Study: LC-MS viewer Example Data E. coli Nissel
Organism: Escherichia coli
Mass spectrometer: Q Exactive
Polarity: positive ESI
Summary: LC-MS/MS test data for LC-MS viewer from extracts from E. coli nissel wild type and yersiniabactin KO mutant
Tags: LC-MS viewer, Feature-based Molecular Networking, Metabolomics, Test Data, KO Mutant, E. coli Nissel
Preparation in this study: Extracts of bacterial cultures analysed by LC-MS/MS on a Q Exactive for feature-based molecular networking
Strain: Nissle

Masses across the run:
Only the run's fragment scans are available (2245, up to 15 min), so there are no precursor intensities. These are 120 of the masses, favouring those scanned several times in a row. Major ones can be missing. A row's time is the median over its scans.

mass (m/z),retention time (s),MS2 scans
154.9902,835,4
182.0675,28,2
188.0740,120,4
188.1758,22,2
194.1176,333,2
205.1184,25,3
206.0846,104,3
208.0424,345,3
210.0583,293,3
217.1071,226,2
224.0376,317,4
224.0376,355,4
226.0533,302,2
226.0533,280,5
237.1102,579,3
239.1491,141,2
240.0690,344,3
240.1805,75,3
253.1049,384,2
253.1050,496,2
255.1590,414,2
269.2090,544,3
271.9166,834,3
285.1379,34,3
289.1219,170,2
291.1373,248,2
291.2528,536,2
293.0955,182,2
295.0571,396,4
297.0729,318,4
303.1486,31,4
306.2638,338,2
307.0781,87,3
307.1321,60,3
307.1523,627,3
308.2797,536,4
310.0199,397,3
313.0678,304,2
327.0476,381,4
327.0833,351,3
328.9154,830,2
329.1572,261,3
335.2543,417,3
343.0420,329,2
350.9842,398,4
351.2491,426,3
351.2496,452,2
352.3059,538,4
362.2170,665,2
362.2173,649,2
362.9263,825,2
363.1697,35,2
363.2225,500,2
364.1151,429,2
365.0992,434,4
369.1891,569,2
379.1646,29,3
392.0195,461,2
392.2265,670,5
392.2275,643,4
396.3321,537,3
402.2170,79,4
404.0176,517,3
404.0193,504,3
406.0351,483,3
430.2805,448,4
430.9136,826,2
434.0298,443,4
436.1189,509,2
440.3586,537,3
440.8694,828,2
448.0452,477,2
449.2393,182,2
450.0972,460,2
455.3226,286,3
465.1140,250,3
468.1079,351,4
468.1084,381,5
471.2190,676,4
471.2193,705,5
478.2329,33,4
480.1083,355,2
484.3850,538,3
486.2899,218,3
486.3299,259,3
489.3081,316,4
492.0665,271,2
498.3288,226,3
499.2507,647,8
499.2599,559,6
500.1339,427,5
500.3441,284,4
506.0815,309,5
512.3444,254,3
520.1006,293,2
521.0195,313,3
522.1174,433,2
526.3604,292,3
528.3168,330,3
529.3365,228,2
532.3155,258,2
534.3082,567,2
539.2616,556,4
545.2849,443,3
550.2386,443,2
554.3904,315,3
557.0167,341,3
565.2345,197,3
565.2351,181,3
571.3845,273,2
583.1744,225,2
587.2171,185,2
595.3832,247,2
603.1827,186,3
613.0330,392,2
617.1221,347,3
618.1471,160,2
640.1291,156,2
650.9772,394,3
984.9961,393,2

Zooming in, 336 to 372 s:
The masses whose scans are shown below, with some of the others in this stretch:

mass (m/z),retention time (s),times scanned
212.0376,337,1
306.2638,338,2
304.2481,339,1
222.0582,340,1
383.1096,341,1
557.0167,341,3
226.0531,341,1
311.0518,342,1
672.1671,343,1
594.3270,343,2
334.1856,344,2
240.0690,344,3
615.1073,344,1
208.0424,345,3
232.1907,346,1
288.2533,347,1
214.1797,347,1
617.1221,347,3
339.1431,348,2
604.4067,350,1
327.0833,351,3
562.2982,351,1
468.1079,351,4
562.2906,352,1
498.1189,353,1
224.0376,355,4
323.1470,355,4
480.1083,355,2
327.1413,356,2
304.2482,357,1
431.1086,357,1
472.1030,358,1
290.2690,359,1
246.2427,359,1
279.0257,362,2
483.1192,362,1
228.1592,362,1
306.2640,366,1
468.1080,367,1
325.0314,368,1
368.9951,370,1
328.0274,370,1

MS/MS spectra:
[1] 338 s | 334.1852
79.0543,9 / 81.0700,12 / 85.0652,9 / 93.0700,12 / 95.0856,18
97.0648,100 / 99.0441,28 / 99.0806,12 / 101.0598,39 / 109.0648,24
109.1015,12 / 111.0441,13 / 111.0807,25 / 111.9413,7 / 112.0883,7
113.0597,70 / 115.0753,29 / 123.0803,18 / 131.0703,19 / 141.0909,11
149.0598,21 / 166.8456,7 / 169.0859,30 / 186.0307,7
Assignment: Ion C15H28NO7+, likely [M+NH4]+ of C15H24O7; structure open. (p = 0.90).
Annotated peaks: m/z 169.0859 C9H13O3+ | m/z 149.0598 C9H9O2+ | m/z 141.0909 C8H13O2+ | m/z 131.0703 C6H11O3+ | m/z 123.0803 C8H11O+ | m/z 115.0753 C6H11O2+ | m/z 113.0597 C6H9O2+ | m/z 111.0807 C7H11O+ | m/z 111.0441 C6H7O2+ | m/z 109.1015 C8H13+ | m/z 109.0648 C7H9O+ | m/z 101.0598 C5H9O2+ | m/z 99.0806 C6H11O+ | m/z 99.0441 C5H7O2+ | m/z 97.0648 C6H9O+ | m/z 95.0856 C7H11+ | m/z 93.0700 C7H9+ | m/z 85.0652 C5H9O+ | m/z 81.0700 C6H9+ | m/z 79.0543 C6H7+

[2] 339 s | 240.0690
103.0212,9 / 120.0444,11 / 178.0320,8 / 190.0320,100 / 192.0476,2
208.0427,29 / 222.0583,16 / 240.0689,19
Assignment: Ion C11H14NO3S+, likely [M+H]+ of C11H13NO3S; structure open. (p = 0.97).
Annotated peaks: m/z 240.0689 precursor | m/z 222.0583 C11H12NO2S+ (loss of H2O) | m/z 208.0427 C10H10NO2S+ (loss of CH4O) | m/z 190.0320 C10H8NOS+ | m/z 178.0320 C9H8NOS+ (loss of C2H6O2) | m/z 120.0444 C7H6NO+ | m/z 103.0212 C4H7OS+
Ranked candidates for C11H13NO3S [M+H]+: COC(O)C1CSC(c2ccccc2O)=N1 (in silico), p=0.09 | COCC1(O)CSC(c2ccccc2O)=N1 (in silico), p=0.04 | COC1(CO)CSC(c2ccccc2O)=N1 (in silico), p=0.03 | COC1SC(c2ccccc2O)=NC1CO (in silico), p=0.03 | something else, p=0.81

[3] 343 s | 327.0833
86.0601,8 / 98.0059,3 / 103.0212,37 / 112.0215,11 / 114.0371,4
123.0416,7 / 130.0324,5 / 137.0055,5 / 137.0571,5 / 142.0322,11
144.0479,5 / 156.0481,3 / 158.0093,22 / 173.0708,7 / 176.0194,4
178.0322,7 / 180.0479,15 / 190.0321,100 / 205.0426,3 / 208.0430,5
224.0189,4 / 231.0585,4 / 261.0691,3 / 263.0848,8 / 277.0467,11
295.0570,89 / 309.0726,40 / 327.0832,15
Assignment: Ion C14H19N2O3S2+, likely [M+H]+ of C14H18N2O3S2; structure open. (p = 1.00).
Annotated peaks: m/z 327.0832 precursor | m/z 309.0726 C14H17N2O2S2+ (loss of H2O) | m/z 295.0570 C13H15N2O2S2+ (loss of CH4O) | m/z 277.0467 C13H13N2OS2+ | m/z 263.0848 C13H15N2O2S+ (loss of CH4OS) | m/z 208.0430 C10H10NO2S+ | m/z 190.0321 C10H8NOS+ | m/z 180.0479 C9H10NOS+ | m/z 178.0322 C9H8NOS+ | m/z 173.0708 C10H9N2O+ | m/z 158.0093 C6H8NS2+ | m/z 144.0479 C6H10NOS+ | m/z 142.0322 C6H8NOS+ | m/z 137.0055 C7H5OS+ | m/z 130.0324 C5H8NOS+ | m/z 114.0371 C5H8NS+ | m/z 112.0215 C5H6NS+ | m/z 103.0212 C4H7OS+ | m/z 86.0601 C4H8NO+
Ranked candidates for C14H18N2O3S2 [M+H]+: COC(O)C1CSC(C2CSC(c3ccccc3O)=N2)N1 (in silico), p=0.20 | something else, p=0.80

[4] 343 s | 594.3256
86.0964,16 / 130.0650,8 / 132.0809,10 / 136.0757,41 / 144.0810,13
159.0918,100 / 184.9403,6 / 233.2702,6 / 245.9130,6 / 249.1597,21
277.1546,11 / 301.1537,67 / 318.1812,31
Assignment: Ion formula C32H44N5O6+; adduct and structure open. (p = 1.00).
Annotated peaks: m/z 318.1812 C17H24N3O3+ | m/z 277.1546 C15H21N2O3+ | m/z 249.1597 C14H21N2O2+ | m/z 159.0918 C10H11N2+ | m/z 144.0810 C10H10N+ | m/z 136.0757 C8H10NO+ | m/z 132.0809 C9H10N+ | m/z 130.0650 C9H8N+ | m/z 86.0964 C5H12N+

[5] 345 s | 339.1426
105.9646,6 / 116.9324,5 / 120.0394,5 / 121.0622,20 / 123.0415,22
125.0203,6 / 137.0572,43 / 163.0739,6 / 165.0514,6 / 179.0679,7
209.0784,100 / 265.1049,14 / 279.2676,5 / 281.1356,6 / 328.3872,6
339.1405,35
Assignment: Ion C15H24NaO7+, likely [M+Na]+ of C15H24O7; structure open. (p = 0.91).
Annotated peaks: m/z 339.1405 precursor | m/z 281.1356 C13H22NaO5+ (loss of C2H2O2) | m/z 265.1049 C12H18NaO5+ (loss of C3H6O2) | m/z 209.0784 C9H14NaO4+ | m/z 179.0679 C8H12NaO3+ | m/z 165.0514 C7H10NaO3+ | m/z 163.0739 C8H12NaO2+ | m/z 137.0572 C6H10NaO2+ | m/z 125.0203 C4H6NaO3+ | m/z 123.0415 C5H8NaO2+ | m/z 121.0622 C6H10NaO+

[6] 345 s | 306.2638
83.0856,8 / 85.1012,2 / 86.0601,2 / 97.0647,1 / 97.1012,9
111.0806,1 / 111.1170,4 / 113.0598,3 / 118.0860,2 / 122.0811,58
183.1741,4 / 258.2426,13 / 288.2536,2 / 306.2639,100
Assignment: Ion formula C16H36NO4+; adduct and structure open. (p = 0.95).
Annotated peaks: m/z 306.2639 precursor | m/z 258.2426 C15H32NO2+ (loss of CH4O2) | m/z 122.0811 C4H12NO3+ | m/z 113.0598 C6H9O2+ | m/z 111.1170 C8H15+ | m/z 97.1012 C7H13+ | m/z 83.0856 C6H11+

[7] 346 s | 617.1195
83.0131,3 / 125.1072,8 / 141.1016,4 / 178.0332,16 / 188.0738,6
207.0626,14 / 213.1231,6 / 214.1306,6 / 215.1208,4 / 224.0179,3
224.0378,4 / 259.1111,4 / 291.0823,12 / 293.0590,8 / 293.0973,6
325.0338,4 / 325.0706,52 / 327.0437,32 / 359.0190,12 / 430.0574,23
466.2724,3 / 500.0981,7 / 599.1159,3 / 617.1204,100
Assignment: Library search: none. No formula scored well. Low-mass fragments fit 125.1072 C7H13N2+, 83.0131 C4H3O2+.

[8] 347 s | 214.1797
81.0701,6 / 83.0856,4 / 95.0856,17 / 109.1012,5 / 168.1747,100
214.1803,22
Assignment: Ion C12H24NO2+, likely [M+H]+ of C12H23NO2; structure open. (p = 0.76). Class: Carboxylic acids and derivatives.
Annotated peaks: m/z 214.1803 precursor | m/z 168.1747 C11H22N+ (loss of CH2O2) | m/z 109.1012 C8H13+ | m/z 95.0856 C7H11+ | m/z 81.0701 C6H9+
Ranked candidates for C12H23NO2 [M+H]+: C=CCCCCCCCCC(N)C(=O)O (in silico), p=0.12 | 6-hexylpiperidine-2-carboxylic acid, CCCCCCC1CCCC(C(=O)O)N1, p=0.09 | 5-heptylpyrrolidine-2-carboxylic acid, CCCCCCCC1CCC(C(=O)O)N1, p=0.05 | something else, p=0.74

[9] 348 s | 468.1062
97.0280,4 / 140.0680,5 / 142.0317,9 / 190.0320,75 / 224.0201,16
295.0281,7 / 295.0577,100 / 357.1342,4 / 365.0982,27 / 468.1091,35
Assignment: Ion C20H26N3O4S3+, likely [M+H]+ of C20H25N3O4S3; structure open. (p = 0.92).
Annotated peaks: m/z 468.1091 precursor | m/z 365.0982 C17H21N2O3S2+ | m/z 295.0577 C13H15N2O2S2+ | m/z 295.0281 C14H15OS3+ | m/z 224.0201 C10H10NOS2+ | m/z 190.0320 C10H8NOS+ | m/z 142.0317 C6H8NOS+ | m/z 97.0280 C5H5O2+
Ranked candidates for C20H25N3O4S3 [M+H]+: CC(C)(C1=NC(C(=O)O)CS1)C(O)C1CSC(C2CSC(c3ccccc3O)=N2)N1 (in silico), p=0.13 | CC(C1=NC(C)(C(=O)O)CS1)C(O)C1CSC(C2CSC(c3ccccc3O)=N2)N1 (in silico), p=0.06 | COC(=O)C1(C)CSC(CC(O)C2CSC(C3CSC(c4ccccc4O)=N3)N2)=N1 (in silico), p=0.04 | something else, p=0.77

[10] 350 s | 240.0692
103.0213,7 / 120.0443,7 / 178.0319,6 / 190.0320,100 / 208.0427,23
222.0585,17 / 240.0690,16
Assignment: Ion C11H14NO3S+, likely [M+H]+ of C11H13NO3S; structure open. (p = 0.97).
Annotated peaks: m/z 240.0690 precursor | m/z 222.0585 C11H12NO2S+ (loss of H2O) | m/z 208.0427 C10H10NO2S+ (loss of CH4O) | m/z 190.0320 C10H8NOS+ | m/z 178.0319 C9H8NOS+ (loss of C2H6O2) | m/z 120.0443 C7H6NO+ | m/z 103.0213 C4H7OS+
Ranked candidates for C11H13NO3S [M+H]+: COC(O)C1CSC(c2ccccc2O)=N1 (in silico), p=0.09 | COCC1(O)CSC(c2ccccc2O)=N1 (in silico), p=0.04 | COC1(CO)CSC(c2ccccc2O)=N1 (in silico), p=0.03 | COC1SC(c2ccccc2O)=NC1CO (in silico), p=0.03 | something else, p=0.81

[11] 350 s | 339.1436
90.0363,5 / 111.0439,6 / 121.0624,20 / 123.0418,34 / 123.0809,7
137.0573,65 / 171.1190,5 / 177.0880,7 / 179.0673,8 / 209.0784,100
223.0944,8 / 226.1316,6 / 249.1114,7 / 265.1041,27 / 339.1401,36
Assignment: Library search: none. No formula scored well. Low-mass fragments fit 123.0809 C8H11O+, 111.0439 C6H7O2+.

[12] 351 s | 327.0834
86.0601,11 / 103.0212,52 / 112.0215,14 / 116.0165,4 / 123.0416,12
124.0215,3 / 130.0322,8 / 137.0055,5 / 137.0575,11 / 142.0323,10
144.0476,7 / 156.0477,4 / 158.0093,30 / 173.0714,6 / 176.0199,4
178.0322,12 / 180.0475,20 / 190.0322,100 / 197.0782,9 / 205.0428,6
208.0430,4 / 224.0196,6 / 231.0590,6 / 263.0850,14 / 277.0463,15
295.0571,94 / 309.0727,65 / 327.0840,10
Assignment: Ion C14H19N2O3S2+, likely [M+H]+ of C14H18N2O3S2; structure open. (p = 1.00).
Annotated peaks: m/z 327.0840 precursor | m/z 309.0727 C14H17N2O2S2+ (loss of H2O) | m/z 295.0571 C13H15N2O2S2+ (loss of CH4O) | m/z 277.0463 C13H13N2OS2+ | m/z 263.0850 C13H15N2O2S+ (loss of CH4OS) | m/z 231.0590 C12H11N2OS+ | m/z 224.0196 C10H10NOS2+ | m/z 205.0428 C10H9N2OS+ | m/z 190.0322 C10H8NOS+ | m/z 180.0475 C9H10NOS+ | m/z 178.0322 C9H8NOS+ | m/z 176.0199 C6H10NOS2+ | m/z 173.0714 C10H9N2O+ | m/z 158.0093 C6H8NS2+ | m/z 144.0476 C6H10NOS+ | m/z 142.0323 C6H8NOS+ | m/z 137.0055 C7H5OS+ | m/z 130.0322 C5H8NOS+ | m/z 112.0215 C5H6NS+ | m/z 103.0212 C4H7OS+ | m/z 86.0601 C4H8NO+
Ranked candidates for C14H18N2O3S2 [M+H]+: COC(O)C1CSC(C2CSC(c3ccccc3O)=N2)N1 (in silico), p=0.20 | something else, p=0.80

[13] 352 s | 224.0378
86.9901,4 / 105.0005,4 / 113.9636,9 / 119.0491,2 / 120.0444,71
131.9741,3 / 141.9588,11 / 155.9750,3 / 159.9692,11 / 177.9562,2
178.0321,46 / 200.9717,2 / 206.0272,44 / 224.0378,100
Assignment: Ion formula C10H10NO3S+; adduct and structure open. (p = 1.00).
Annotated peaks: m/z 224.0378 precursor | m/z 206.0272 C10H8NO2S+ (loss of H2O) | m/z 178.0321 C9H8NOS+ (loss of CH2O2) | m/z 141.9588 C4NO3S+ (loss of C6H10) | m/z 120.0444 C7H6NO+ | m/z 113.9636 C3NO2S+ | m/z 105.0005 C3H5O2S+ | m/z 86.9901 C3H3OS+

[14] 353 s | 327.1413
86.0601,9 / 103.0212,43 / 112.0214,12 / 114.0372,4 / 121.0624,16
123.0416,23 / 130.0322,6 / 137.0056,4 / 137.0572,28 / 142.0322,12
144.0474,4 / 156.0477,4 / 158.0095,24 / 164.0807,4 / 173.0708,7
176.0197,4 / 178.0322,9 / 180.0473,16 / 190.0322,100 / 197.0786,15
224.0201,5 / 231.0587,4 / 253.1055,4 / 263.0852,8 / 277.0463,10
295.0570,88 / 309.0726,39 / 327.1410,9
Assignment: Best ion formula, uncertain: C14H24NaO7+. A better scan would help confirm this. Much of the strong signal is not assigned to this ion.

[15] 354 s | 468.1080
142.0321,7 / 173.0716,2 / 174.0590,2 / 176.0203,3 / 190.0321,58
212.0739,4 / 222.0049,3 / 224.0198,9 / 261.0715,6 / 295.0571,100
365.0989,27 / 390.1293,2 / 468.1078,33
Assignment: Ion C20H26N3O4S3+, likely [M+H]+ of C20H25N3O4S3; structure open. (p = 0.93).
Annotated peaks: m/z 468.1078 precursor | m/z 365.0989 C17H21N2O3S2+ | m/z 295.0571 C13H15N2O2S2+ | m/z 224.0198 C10H10NOS2+ | m/z 190.0321 C10H8NOS+ | m/z 142.0321 C6H8NOS+
Ranked candidates for C20H25N3O4S3 [M+H]+: CC(C)(C1=NC(C(=O)O)CS1)C(O)C1CSC(C2CSC(c3ccccc3O)=N2)N1 (in silico), p=0.13 | CC(C1=NC(C)(C(=O)O)CS1)C(O)C1CSC(C2CSC(c3ccccc3O)=N2)N1 (in silico), p=0.06 | COC(=O)C1(C)CSC(CC(O)C2CSC(C3CSC(c4ccccc4O)=N3)N2)=N1 (in silico), p=0.04 | something else, p=0.77

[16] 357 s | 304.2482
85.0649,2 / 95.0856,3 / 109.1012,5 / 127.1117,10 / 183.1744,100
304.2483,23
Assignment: Best ion formula, uncertain: C16H34NO4+. (p = 0.79).
Annotated peaks: m/z 304.2483 precursor | m/z 183.1744 C12H23O+ | m/z 127.1117 C8H15O+ | m/z 109.1012 C8H13+

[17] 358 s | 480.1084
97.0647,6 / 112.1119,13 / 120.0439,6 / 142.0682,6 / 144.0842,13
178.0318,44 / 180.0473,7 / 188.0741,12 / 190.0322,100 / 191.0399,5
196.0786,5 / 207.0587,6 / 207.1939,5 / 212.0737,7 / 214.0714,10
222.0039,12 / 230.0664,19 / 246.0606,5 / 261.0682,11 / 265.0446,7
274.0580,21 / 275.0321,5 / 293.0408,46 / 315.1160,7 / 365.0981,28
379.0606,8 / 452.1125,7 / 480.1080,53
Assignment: Ion C21H26N3O4S3+, likely [M+H]+ of C21H25N3O4S3; structure open. (p = 0.95).
Annotated peaks: m/z 480.1080 precursor | m/z 452.1125 C20H26N3O3S3+ (loss of CO) | m/z 379.0606 C17H19N2O2S3+ | m/z 365.0981 C17H21N2O3S2+ | m/z 315.1160 C17H19N2O2S+ | m/z 293.0408 C13H13N2O2S2+ | m/z 230.0664 C10H16NOS2+ | m/z 222.0039 C10H8NOS2+ | m/z 214.0714 C10H16NS2+ | m/z 212.0737 C10H14NO2S+ | m/z 207.0587 C10H11N2OS+ | m/z 196.0786 C10H14NOS+ | m/z 190.0322 C10H8NOS+ | m/z 188.0741 C8H14NO2S+ | m/z 180.0473 C9H10NOS+ | m/z 178.0318 C9H8NOS+ | m/z 144.0842 C7H14NS+ | m/z 142.0682 C7H12NS+ | m/z 120.0439 C7H6NO+ | m/z 112.1119 C7H14N+ | m/z 97.0647 C6H9O+

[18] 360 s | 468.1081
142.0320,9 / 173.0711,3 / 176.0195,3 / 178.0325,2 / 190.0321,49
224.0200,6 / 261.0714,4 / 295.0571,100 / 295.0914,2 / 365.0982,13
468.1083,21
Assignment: Ion C20H26N3O4S3+, likely [M+H]+ of C20H25N3O4S3; structure open. (p = 0.93). Class: Carboxylic acids and derivatives.
Annotated peaks: m/z 468.1083 precursor | m/z 365.0982 C17H21N2O3S2+ | m/z 295.0571 C13H15N2O2S2+ | m/z 224.0200 C10H10NOS2+ | m/z 190.0321 C10H8NOS+ | m/z 142.0320 C6H8NOS+
Ranked candidates for C20H25N3O4S3 [M+H]+: CC(C)(C1=NC(C(=O)O)CS1)C(O)C1CSC(C2CSC(c3ccccc3O)=N2)N1 (in silico), p=0.13 | CC(C1=NC(C)(C(=O)O)CS1)C(O)C1CSC(C2CSC(c3ccccc3O)=N2)N1 (in silico), p=0.06 | COC(=O)C1(C)CSC(CC(O)C2CSC(C3CSC(c4ccccc4O)=N3)N2)=N1 (in silico), p=0.04 | something else, p=0.77

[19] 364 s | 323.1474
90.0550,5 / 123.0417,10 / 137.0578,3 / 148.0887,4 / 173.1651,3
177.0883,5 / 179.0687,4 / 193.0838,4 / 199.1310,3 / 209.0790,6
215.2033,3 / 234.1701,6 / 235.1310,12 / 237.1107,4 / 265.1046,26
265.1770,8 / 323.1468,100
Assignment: Ion C15H24NaO6+, likely [M+Na]+ of C15H24O6; structure open. (p = 0.91).
Annotated peaks: m/z 323.1468 precursor | m/z 265.1046 C12H18NaO5+ (loss of C3H6O) | m/z 237.1107 C11H18NaO4+ (loss of C4H6O2) | m/z 235.1310 C12H20NaO3+ (loss of C3H4O3) | m/z 209.0790 C9H14NaO4+ | m/z 199.1310 C9H20NaO3+ | m/z 193.0838 C9H14NaO3+ | m/z 179.0687 C8H12NaO3+ | m/z 177.0883 C9H14NaO2+ | m/z 148.0887 C10H12O+• | m/z 137.0578 C6H10NaO2+ | m/z 123.0417 C5H8NaO2+
Ranked candidates for C15H24O6 [M+Na]+: C=CCOC1C(C2COC(C)(C)O2)OC2OC(C)(C)OC21, p=0.06 | C=CCC1(O)C(C2COC(C)(C)O2)OC2OC(C)(C)OC21, p=0.06 | C=CC1(O)C2OC(C)(C)OC2OC1(C)C1COC(C)(C)O1, p=0.03 | something else, p=0.85

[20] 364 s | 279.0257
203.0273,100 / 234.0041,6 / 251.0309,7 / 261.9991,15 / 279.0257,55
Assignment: Ion C12H11N2O2S2+, likely [M+H]+ of C12H10N2O2S2; structure open. (p = 0.97).
Annotated peaks: m/z 279.0257 precursor | m/z 261.9991 C12H8NO2S2+ (loss of NH3) | m/z 251.0309 C11H11N2OS2+ (loss of CO) | m/z 234.0041 C11H8NOS2+ (loss of CH3NO) | m/z 203.0273 C10H7N2OS+ (loss of C2H4OS)
Ranked candidates for C12H10N2O2S2 [M+H]+: Oc1ccccc1-c1nc(C2=NC(O)CS2)cs1 (in silico), p=0.15 | something else, p=0.85

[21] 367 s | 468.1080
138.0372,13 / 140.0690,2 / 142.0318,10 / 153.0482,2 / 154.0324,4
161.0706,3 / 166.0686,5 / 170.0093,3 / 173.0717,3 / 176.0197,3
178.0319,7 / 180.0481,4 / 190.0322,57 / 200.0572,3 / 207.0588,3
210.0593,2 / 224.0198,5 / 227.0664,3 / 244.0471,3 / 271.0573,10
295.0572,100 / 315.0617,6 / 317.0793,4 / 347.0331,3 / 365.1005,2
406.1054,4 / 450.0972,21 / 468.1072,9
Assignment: Ion C20H26N3O4S3+, likely [M+H]+ of C20H25N3O4S3; structure open. (p = 0.96). Class: Carboxylic acids and derivatives.
Annotated peaks: m/z 468.1072 precursor | m/z 450.0972 C20H24N3O3S3+ (loss of H2O) | m/z 315.0617 C16H15N2OS2+ | m/z 295.0572 C13H15N2O2S2+ | m/z 224.0198 C10H10NOS2+ | m/z 190.0322 C10H8NOS+ | m/z 180.0481 C9H10NOS+ | m/z 178.0319 C9H8NOS+ | m/z 166.0686 C9H12NS+ | m/z 142.0318 C6H8NOS+ | m/z 138.0372 C7H8NS+

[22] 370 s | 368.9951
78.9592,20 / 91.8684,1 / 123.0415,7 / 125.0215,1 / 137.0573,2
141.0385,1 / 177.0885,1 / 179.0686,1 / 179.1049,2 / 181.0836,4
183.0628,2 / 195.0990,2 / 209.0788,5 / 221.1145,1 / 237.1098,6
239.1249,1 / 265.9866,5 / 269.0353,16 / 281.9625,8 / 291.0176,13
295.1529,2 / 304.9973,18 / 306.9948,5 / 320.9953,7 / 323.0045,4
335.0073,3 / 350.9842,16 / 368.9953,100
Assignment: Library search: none. No formula scored well. Neutral losses: H2O to 350.9842, H2S to 335.0073.

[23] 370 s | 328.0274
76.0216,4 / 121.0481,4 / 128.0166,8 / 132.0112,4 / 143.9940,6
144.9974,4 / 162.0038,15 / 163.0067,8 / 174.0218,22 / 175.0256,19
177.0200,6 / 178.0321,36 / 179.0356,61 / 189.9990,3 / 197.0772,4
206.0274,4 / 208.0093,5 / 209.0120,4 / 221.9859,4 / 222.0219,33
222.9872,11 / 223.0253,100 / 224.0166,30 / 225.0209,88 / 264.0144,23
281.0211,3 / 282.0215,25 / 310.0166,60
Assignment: Best ion formula, uncertain: C16H10NO5S+.

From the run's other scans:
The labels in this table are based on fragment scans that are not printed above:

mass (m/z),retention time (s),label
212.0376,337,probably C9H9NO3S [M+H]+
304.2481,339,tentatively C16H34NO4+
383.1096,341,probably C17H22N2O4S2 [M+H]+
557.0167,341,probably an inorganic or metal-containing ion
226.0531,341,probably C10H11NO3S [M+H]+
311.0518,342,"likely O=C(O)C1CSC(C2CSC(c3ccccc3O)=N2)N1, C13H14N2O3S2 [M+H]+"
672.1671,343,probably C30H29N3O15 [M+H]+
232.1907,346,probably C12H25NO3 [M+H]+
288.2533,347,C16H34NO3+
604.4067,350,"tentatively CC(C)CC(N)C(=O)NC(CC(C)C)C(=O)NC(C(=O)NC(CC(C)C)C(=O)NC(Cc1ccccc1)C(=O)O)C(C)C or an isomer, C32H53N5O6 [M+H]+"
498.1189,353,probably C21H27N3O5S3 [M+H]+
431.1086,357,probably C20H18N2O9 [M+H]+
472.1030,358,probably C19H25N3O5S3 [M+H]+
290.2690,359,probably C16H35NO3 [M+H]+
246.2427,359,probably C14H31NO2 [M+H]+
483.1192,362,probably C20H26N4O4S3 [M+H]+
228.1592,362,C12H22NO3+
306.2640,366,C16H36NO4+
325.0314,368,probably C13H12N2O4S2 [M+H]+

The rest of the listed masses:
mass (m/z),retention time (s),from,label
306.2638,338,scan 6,C16H36NO4+
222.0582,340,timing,probably [M+H-H2O]+ of the molecule that gives 240.0690 (C11H13NO3S)
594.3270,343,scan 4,C32H44N5O6+
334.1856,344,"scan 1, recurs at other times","probably C15H24O7 [M+NH4]+ (perhaps background, or a peak's tail)"
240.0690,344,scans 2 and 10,probably C11H13NO3S [M+H]+
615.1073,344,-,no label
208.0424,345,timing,probably [M+H-H2O]+ of the molecule that gives 226.0531 (C10H11NO3S)
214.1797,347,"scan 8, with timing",probably [M+H-H2O]+ of the molecule that gives 232.1907 (C12H25NO3)
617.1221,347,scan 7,no label
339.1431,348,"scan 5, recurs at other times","probably C15H24O7 [M+Na]+ (perhaps background, or a peak's tail)"
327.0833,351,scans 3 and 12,probably C14H18N2O3S2 [M+H]+
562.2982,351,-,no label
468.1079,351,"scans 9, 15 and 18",probably C20H25N3O4S3 [M+H]+
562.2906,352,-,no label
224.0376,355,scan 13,C10H10NO3S+
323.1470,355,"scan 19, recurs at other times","probably C15H24O6 [M+Na]+ (perhaps background, or a peak's tail)"
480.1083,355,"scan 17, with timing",probably [M+H-H2O]+ of the molecule that gives 498.1189 (C21H27N3O5S3)
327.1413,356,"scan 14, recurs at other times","tentatively C14H24NaO7+ (the spectrum may be mixed) (perhaps background, or a peak's tail)"
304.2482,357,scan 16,tentatively C16H34NO4+
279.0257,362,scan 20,probably C12H10N2O2S2 [M+H]+
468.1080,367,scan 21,probably C20H25N3O4S3 [M+H]+
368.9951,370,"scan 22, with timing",probably [M+2Na-H]+ of the molecule that gives 325.0314 (C13H12N2O4S2)
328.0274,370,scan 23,tentatively C16H10NO5S+

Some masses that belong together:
- At 341 s, 2 masses probably come from one molecule, C10H11NO3S: 226.0531 [M+H]+ and 208.0424 [M+H-H2O]+.
- At 344 s, 2 masses probably come from one molecule, C11H13NO3S: 240.0690 [M+H]+ and 222.0582 [M+H-H2O]+.
- At 346 s, 2 masses probably come from one molecule, C12H25NO3: 232.1907 [M+H]+ and 214.1797 [M+H-H2O]+.
- At 353 s, 2 masses probably come from one molecule, C21H27N3O5S3: 498.1189 [M+H]+ and 480.1083 [M+H-H2O]+.
- At 368 s, 2 masses probably come from one molecule, C13H12N2O4S2: 325.0314 [M+H]+ and 368.9951 [M+2Na-H]+.